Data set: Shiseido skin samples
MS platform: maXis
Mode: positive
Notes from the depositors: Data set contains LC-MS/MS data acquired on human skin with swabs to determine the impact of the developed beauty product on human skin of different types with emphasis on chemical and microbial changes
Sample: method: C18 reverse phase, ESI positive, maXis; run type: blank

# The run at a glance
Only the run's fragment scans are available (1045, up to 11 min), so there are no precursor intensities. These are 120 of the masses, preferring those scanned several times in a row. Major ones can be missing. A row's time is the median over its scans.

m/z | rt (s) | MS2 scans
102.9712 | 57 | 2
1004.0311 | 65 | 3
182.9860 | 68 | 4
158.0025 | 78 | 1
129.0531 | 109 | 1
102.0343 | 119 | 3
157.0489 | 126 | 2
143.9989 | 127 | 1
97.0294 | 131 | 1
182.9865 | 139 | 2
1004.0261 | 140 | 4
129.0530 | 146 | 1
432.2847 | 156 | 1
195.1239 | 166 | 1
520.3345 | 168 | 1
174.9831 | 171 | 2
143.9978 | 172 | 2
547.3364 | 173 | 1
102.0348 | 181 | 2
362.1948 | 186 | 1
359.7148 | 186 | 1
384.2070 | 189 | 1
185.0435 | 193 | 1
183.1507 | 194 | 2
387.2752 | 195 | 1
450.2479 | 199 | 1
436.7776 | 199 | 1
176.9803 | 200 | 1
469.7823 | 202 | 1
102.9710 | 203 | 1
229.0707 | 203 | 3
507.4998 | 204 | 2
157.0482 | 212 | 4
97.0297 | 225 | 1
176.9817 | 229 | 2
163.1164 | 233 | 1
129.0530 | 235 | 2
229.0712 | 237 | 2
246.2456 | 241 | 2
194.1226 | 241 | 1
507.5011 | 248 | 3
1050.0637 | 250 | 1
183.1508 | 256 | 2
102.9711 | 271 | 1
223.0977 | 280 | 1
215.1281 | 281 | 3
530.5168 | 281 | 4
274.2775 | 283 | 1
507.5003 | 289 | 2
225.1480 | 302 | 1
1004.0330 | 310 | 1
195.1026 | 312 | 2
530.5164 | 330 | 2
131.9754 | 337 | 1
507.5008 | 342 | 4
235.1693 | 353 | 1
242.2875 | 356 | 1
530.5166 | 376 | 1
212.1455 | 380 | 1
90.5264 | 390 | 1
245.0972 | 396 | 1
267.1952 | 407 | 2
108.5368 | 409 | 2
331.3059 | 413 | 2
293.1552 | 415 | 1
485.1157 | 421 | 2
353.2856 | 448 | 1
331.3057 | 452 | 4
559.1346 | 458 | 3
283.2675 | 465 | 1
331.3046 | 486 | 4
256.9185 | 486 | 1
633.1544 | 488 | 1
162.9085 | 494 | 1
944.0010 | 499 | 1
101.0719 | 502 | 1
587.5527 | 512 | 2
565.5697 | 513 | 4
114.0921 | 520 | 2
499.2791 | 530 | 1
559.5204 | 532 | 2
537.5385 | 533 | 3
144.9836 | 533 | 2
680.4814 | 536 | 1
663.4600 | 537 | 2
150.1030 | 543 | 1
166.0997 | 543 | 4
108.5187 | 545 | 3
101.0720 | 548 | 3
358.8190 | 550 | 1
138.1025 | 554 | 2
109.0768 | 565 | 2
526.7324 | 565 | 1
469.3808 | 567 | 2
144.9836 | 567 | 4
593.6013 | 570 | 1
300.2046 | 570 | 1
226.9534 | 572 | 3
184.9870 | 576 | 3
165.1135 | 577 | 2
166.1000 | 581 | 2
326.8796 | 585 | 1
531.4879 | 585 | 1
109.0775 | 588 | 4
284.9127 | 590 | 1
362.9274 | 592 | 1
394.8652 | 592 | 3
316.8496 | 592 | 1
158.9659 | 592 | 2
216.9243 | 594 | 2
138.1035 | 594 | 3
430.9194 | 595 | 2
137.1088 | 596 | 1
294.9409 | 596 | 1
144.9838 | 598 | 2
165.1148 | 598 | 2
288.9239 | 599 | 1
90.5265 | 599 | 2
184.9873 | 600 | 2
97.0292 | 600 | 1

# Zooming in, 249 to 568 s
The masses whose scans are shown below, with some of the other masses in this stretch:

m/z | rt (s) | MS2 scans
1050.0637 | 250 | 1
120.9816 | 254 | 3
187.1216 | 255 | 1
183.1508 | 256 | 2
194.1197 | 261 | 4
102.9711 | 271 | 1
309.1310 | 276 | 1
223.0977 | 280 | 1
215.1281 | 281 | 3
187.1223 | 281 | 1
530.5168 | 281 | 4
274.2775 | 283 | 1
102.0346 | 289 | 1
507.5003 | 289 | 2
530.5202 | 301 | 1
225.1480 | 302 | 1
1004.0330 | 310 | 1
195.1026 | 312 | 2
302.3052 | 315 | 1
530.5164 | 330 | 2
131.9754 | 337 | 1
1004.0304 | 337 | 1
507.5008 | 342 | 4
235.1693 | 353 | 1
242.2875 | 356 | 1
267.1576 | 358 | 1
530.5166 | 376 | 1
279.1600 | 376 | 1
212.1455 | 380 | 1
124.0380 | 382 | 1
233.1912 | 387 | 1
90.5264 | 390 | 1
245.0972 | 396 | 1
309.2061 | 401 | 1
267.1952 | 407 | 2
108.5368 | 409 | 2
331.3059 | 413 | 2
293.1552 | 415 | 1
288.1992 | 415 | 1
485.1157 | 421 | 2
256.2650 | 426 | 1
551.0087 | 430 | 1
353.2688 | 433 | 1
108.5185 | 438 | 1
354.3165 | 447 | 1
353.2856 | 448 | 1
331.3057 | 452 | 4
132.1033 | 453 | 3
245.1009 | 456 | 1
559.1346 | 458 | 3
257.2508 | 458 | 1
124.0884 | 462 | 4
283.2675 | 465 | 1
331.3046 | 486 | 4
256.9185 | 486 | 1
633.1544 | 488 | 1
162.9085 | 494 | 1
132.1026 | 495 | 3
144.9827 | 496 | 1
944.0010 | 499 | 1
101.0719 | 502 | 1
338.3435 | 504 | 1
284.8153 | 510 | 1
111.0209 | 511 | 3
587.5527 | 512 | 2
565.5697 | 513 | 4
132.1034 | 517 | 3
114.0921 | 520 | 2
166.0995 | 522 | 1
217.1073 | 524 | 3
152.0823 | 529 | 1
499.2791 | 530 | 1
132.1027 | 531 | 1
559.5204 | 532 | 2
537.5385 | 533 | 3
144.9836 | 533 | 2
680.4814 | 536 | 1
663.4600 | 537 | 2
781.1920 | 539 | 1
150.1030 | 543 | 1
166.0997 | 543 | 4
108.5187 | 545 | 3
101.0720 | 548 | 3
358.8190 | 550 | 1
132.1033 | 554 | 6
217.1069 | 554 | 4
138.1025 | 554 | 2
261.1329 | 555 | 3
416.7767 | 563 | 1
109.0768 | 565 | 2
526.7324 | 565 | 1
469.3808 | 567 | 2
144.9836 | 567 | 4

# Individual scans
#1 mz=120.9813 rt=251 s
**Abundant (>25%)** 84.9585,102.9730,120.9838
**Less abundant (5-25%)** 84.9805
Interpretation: Probably not a sample metabolite as such: calcium adduct ion, CaCH5O4+. This scan alone may not settle the call.

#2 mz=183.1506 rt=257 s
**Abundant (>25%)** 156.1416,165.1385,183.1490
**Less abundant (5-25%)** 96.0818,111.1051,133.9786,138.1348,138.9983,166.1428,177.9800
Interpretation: Tentative composition C10H19N2O+. This scan alone may not settle the call.

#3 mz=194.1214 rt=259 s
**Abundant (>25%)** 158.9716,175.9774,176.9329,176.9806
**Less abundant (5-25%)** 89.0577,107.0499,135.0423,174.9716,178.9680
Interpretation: Likely inorganic or metal-containing ion. This scan alone may not settle the call.

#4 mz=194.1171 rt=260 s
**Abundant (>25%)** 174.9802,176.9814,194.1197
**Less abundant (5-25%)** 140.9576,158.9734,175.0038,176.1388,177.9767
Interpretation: Tentative composition C11H16NO2+. This scan alone may not settle the call. Much of the strong signal is not assigned to this ion.

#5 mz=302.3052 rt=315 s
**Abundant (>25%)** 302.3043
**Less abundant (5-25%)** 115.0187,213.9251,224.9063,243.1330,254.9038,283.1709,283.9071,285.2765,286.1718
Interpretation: Tentative composition C18H40NO2+.

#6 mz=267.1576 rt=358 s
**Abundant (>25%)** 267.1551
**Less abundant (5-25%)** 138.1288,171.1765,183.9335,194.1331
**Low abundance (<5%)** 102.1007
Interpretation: Not annotated.

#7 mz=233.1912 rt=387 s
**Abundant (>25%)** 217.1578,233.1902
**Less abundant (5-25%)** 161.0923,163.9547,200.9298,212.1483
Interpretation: Tentative composition C16H25O+.

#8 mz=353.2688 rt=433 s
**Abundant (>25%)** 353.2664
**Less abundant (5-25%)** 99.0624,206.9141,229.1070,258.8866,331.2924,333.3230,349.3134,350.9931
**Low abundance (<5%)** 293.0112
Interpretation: Composition C19H38NaO4+; not identified further. This ion alone may not settle the call.

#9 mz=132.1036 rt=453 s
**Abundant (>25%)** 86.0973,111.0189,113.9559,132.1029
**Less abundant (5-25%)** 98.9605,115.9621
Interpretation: Composition C6H14NO2+; not identified further. This scan alone may not settle the call.

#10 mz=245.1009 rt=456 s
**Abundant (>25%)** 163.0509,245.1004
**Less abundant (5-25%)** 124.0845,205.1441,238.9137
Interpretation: Tentative composition C10H14N4NaO2+.
Structure candidates for C10H14N4O2 [M+Na]+, most likely first:
3-Isobutyl-1-methylxanthine, CC(C)Cn1c(=O)n(C)c(=O)c2[nH]cnc21, p=0.14
other, p=0.86
Peak formulas, by exact mass:
245.1004 C10H14N4NaO2+ precursor
163.0509 C8H7N2O2+
124.0845 C4H11N3Na+

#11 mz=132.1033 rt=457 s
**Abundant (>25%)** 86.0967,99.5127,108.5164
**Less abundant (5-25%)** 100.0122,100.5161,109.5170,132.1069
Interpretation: Tentative composition C6H14NO2+. This scan alone may not settle the call. Much of the strong signal is not assigned to this ion.

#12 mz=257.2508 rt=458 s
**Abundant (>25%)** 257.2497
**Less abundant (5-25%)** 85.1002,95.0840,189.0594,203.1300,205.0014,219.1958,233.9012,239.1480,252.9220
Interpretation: Tentative composition C16H33O2+. This scan alone may not settle the call.

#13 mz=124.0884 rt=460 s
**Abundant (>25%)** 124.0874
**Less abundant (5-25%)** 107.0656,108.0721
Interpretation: Composition C6H10N3+; not identified further. This scan alone may not settle the call.

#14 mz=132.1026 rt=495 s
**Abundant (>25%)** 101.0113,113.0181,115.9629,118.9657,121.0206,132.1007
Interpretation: Tentative composition C6H14NO2+. Much of the strong signal is not assigned to this ion.

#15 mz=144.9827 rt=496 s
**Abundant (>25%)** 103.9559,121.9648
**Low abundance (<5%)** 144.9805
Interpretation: Composition C5H2N2NaS+; not identified further. This scan alone may not settle the call. Much of the strong signal is not assigned to this ion.

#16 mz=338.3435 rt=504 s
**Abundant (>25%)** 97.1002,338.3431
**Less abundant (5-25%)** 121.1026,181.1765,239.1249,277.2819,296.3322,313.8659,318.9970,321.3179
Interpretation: Likely formula C22H43NO ([M+H]+, ion C22H44NO+).

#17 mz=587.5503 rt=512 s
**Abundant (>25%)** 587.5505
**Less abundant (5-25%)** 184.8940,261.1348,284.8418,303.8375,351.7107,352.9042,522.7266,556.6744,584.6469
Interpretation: Composition C36H72N2NaO2+; not identified further. This ion alone may not settle the call.

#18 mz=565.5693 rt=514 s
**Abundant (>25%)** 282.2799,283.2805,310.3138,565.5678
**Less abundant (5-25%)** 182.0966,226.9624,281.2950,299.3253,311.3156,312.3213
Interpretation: [M+H]+ of C36H72N2O2; a weak lead is N-[2-(hexadecanoylamino)ethyl]octadecanamide, CCCCCCCCCCCCCCCCCC(=O)NCCNC(=O)CCCCCCCCCCCCCCC or something close to it.
Peak formulas, by exact mass:
565.5678 C36H73N2O2+ precursor
310.3138 C20H40NO+
282.2799 C18H36NO+
281.2950 C18H37N2+

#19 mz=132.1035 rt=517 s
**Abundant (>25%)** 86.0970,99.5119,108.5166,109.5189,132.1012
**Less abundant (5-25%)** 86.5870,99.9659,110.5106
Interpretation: Tentative composition C6H14NO2+. This scan alone may not settle the call. Much of the strong signal is not assigned to this ion.

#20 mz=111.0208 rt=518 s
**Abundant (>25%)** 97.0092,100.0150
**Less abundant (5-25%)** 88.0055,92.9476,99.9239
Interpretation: Tentative composition C2H8O3P+.

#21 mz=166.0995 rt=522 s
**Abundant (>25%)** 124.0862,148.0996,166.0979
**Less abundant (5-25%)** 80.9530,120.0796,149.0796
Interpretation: Composition C8H12N3O+; not identified further. This scan alone may not settle the call.

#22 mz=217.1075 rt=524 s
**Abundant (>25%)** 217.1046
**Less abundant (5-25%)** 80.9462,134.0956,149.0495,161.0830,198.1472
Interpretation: Likely inorganic or metal-containing ion. This scan alone may not settle the call.

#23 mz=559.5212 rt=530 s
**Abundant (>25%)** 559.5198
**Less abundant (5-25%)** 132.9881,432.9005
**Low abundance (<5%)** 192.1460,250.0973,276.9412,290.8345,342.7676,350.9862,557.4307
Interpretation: Composition C34H68N2NaO2+; not identified further. This ion alone may not settle the call.

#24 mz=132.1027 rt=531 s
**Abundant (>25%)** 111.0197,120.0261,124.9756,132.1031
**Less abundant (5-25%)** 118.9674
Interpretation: Tentative composition C6H14NO2+. Much of the strong signal is not assigned to this ion.

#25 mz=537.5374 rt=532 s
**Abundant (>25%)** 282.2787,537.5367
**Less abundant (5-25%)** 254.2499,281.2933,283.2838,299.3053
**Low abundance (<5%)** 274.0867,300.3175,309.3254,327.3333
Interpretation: [M+H]+ of C34H68N2O2; a weak lead is N-[2-(hexadecanoylamino)ethyl]hexadecanamide, CCCCCCCCCCCCCCCC(=O)NCCNC(=O)CCCCCCCCCCCCCCC or something close to it. Class: Fatty Acyls.
Peak formulas, by exact mass:
537.5367 C34H69N2O2+ precursor
299.3053 C18H39N2O+
282.2787 C18H36NO+
281.2933 C18H37N2+
254.2499 C16H32NO+

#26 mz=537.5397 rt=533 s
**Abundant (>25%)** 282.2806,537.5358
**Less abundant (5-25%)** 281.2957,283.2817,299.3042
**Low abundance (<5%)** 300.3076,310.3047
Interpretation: [M+H]+ of C34H68N2O2; a weak lead is N-[2-(hexadecanoylamino)ethyl]hexadecanamide, CCCCCCCCCCCCCCCC(=O)NCCNC(=O)CCCCCCCCCCCCCCC or something close to it. Class: Fatty Acyls.
Peak formulas, by exact mass:
537.5358 C34H69N2O2+ precursor
299.3042 C18H39N2O+
282.2806 C18H36NO+
281.2957 C18H37N2+

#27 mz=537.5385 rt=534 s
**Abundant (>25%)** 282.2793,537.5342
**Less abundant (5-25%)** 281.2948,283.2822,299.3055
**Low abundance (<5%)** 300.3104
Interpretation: [M+H]+ of C34H68N2O2; a weak lead is N-[2-(hexadecanoylamino)ethyl]hexadecanamide, CCCCCCCCCCCCCCCC(=O)NCCNC(=O)CCCCCCCCCCCCCCC or something close to it. Class: Fatty Acyls.
Peak formulas, by exact mass:
537.5342 C34H69N2O2+ precursor
299.3055 C18H39N2O+
282.2793 C18H36NO+
281.2948 C18H37N2+

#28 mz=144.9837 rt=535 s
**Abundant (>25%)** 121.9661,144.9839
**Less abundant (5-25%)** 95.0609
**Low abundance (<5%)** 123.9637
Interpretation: Tentative composition C5H2N2NaS+. Much of the strong signal is not assigned to this ion.

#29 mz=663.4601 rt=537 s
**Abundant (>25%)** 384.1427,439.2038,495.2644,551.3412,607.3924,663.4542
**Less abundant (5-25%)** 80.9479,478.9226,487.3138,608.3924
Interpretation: Composition C42H64O4P+; not identified further. This scan alone may not settle the call.

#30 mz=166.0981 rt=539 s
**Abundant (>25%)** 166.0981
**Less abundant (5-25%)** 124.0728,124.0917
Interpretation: Composition C8H12N3O+; not identified further. This scan alone may not settle the call.

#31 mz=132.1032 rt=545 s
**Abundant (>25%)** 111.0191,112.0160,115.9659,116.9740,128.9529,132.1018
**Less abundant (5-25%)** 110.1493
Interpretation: Tentative composition C6H14NO2+. This scan alone may not settle the call. Much of the strong signal is not assigned to this ion.

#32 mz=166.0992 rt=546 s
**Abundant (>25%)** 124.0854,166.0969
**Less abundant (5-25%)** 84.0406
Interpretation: Likely formula C8H11N3O ([M+H]+, ion C8H12N3O+). This scan alone may not settle the call.
Structure candidates for C8H11N3O [M+H]+, most likely first:
N-(2,4-diaminophenyl)acetamide, CC(=O)Nc1ccc(N)cc1N, p=0.04
CC(=O)Nc1ccc(C)c(N)n1 (in silico), p=0.03
CC(=O)Nc1nc(N)ccc1C (in silico), p=0.03
CC(=O)Nc1cc(C)cc(N)n1 (in silico), p=0.03
other, p=0.87
Peak formulas, by exact mass:
166.0969 C8H12N3O+ precursor
124.0854 C6H10N3+

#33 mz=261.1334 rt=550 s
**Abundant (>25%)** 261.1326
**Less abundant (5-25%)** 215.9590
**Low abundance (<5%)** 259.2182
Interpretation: Tentative composition C10H22NaO6+. This ion alone may not settle the call.

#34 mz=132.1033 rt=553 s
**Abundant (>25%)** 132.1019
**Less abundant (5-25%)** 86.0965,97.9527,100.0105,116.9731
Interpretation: Tentative composition C6H14NO2+.

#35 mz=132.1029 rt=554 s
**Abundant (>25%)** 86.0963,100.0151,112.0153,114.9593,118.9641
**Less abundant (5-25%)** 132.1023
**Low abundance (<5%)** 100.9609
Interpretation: Composition C6H14NO2+; not identified further. This scan alone may not settle the call. Much of the strong signal is not assigned to this ion.

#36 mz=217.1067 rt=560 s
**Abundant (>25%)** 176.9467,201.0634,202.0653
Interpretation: Likely inorganic or metal-containing ion. This scan alone may not settle the call.

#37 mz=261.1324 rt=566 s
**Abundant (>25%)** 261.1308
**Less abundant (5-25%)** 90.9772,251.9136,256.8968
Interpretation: Tentative composition C10H22NaO6+. This ion alone may not settle the call.

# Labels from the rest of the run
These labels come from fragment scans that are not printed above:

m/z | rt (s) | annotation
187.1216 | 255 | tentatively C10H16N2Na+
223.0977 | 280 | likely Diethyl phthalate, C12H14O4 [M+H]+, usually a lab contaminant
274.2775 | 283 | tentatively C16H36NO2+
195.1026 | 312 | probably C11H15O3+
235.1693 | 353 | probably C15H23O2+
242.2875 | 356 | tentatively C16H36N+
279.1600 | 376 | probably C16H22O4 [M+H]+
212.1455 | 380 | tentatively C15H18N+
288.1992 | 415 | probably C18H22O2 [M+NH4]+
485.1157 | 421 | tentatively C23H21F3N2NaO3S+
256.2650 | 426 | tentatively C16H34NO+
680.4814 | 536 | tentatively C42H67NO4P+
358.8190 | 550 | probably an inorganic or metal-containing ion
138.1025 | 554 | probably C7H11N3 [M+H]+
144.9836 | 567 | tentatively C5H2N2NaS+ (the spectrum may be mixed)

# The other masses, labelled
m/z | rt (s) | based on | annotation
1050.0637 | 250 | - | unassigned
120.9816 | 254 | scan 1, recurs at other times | probably a calcium adduct ion (perhaps background, or a peak's tail)
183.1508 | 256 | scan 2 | tentatively C10H19N2O+
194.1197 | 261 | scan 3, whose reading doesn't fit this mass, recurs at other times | unassigned (perhaps background, or a peak's tail)
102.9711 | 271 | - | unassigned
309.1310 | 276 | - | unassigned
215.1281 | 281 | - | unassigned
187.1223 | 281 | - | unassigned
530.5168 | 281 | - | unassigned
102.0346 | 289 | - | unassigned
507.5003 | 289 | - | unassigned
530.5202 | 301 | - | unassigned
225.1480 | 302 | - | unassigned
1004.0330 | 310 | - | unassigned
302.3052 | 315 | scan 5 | tentatively C18H40NO2+
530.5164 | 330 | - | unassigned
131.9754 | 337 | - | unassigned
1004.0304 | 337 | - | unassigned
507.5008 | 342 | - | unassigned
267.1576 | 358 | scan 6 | unassigned
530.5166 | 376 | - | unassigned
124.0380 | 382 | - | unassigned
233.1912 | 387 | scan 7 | tentatively C16H25O+
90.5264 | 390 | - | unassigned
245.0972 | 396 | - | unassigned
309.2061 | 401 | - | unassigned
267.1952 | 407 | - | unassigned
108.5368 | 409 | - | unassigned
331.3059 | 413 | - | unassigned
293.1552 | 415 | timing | probably [M+Na]+ of the molecule that gives 288.1992 (C18H22O2)
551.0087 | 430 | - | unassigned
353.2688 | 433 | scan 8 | probably C19H38NaO4+
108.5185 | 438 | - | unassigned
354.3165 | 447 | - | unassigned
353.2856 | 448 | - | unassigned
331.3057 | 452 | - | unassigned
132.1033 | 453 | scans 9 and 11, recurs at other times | probably C6H14NO2+ (perhaps background, or a peak's tail)
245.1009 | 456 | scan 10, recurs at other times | tentatively C10H14N4NaO2+ (perhaps background, or a peak's tail)
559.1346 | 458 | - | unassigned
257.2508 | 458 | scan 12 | tentatively C16H33O2+
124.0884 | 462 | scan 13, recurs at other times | probably C6H10N3+ (perhaps background, or a peak's tail)
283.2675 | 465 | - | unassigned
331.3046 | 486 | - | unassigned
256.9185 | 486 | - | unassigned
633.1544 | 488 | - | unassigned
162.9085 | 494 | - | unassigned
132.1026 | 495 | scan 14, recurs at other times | tentatively C6H14NO2+ (the spectrum may be mixed) (perhaps background, or a peak's tail)
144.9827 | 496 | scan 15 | probably C5H2N2NaS+ (the spectrum may be mixed)
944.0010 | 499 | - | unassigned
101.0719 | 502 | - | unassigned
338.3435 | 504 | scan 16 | probably C22H43NO [M+H]+
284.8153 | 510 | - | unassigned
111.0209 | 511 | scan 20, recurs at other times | tentatively C2H8O3P+ (perhaps background, or a peak's tail)
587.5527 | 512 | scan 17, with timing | probably [M+Na]+ of the molecule that gives 565.5697 (tentatively N-[2-(hexadecanoylamino)ethyl]octadecanamide or an isomer), usually a lab contaminant
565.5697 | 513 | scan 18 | tentatively N-[2-(hexadecanoylamino)ethyl]octadecanamide or an isomer, C36H72N2O2 [M+H]+, usually a lab contaminant
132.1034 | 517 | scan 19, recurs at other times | tentatively C6H14NO2+ (the spectrum may be mixed) (perhaps background, or a peak's tail)
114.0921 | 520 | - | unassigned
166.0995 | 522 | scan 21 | probably C8H12N3O+
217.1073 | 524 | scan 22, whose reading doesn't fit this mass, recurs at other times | unassigned (perhaps background, or a peak's tail)
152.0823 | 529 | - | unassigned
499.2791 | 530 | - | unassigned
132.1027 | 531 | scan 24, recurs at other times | tentatively C6H14NO2+ (the spectrum may be mixed) (perhaps background, or a peak's tail)
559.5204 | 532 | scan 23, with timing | probably [M+Na]+ of the molecule that gives 537.5385 (tentatively N-[2-(hexadecanoylamino)ethyl]hexadecanamide or an isomer), usually a lab contaminant
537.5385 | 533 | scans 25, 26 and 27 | tentatively N-[2-(hexadecanoylamino)ethyl]hexadecanamide or an isomer, C34H68N2O2 [M+H]+, usually a lab contaminant
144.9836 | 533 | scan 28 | tentatively C5H2N2NaS+ (the spectrum may be mixed)
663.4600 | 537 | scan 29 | probably C42H64O4P+
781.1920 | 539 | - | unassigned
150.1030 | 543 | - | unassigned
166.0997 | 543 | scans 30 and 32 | probably C8H11N3O [M+H]+
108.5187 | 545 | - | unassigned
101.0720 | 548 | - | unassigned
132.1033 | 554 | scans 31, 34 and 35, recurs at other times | tentatively C6H14NO2+ (the spectrum may be mixed) (perhaps background, or a peak's tail)
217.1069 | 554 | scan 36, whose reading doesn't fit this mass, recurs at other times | unassigned (perhaps background, or a peak's tail)
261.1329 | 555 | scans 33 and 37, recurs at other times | tentatively C10H22NaO6+ (perhaps background, or a peak's tail)
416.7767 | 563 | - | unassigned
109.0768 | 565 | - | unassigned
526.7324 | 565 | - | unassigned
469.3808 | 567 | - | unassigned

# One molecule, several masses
- At 415 s, 2 masses probably come from one molecule, C18H22O2: 288.1992 [M+NH4]+ and 293.1552 [M+Na]+.
- At 513 s, 2 masses probably come from one molecule, tentatively N-[2-(hexadecanoylamino)ethyl]octadecanamide or an isomer (C36H72N2O2), usually a lab contaminant: 565.5697 [M+H]+ and 587.5527 [M+Na]+.
- At 533 s, 2 masses probably come from one molecule, tentatively N-[2-(hexadecanoylamino)ethyl]hexadecanamide or an isomer (C34H68N2O2), usually a lab contaminant: 537.5385 [M+H]+ and 559.5204 [M+Na]+.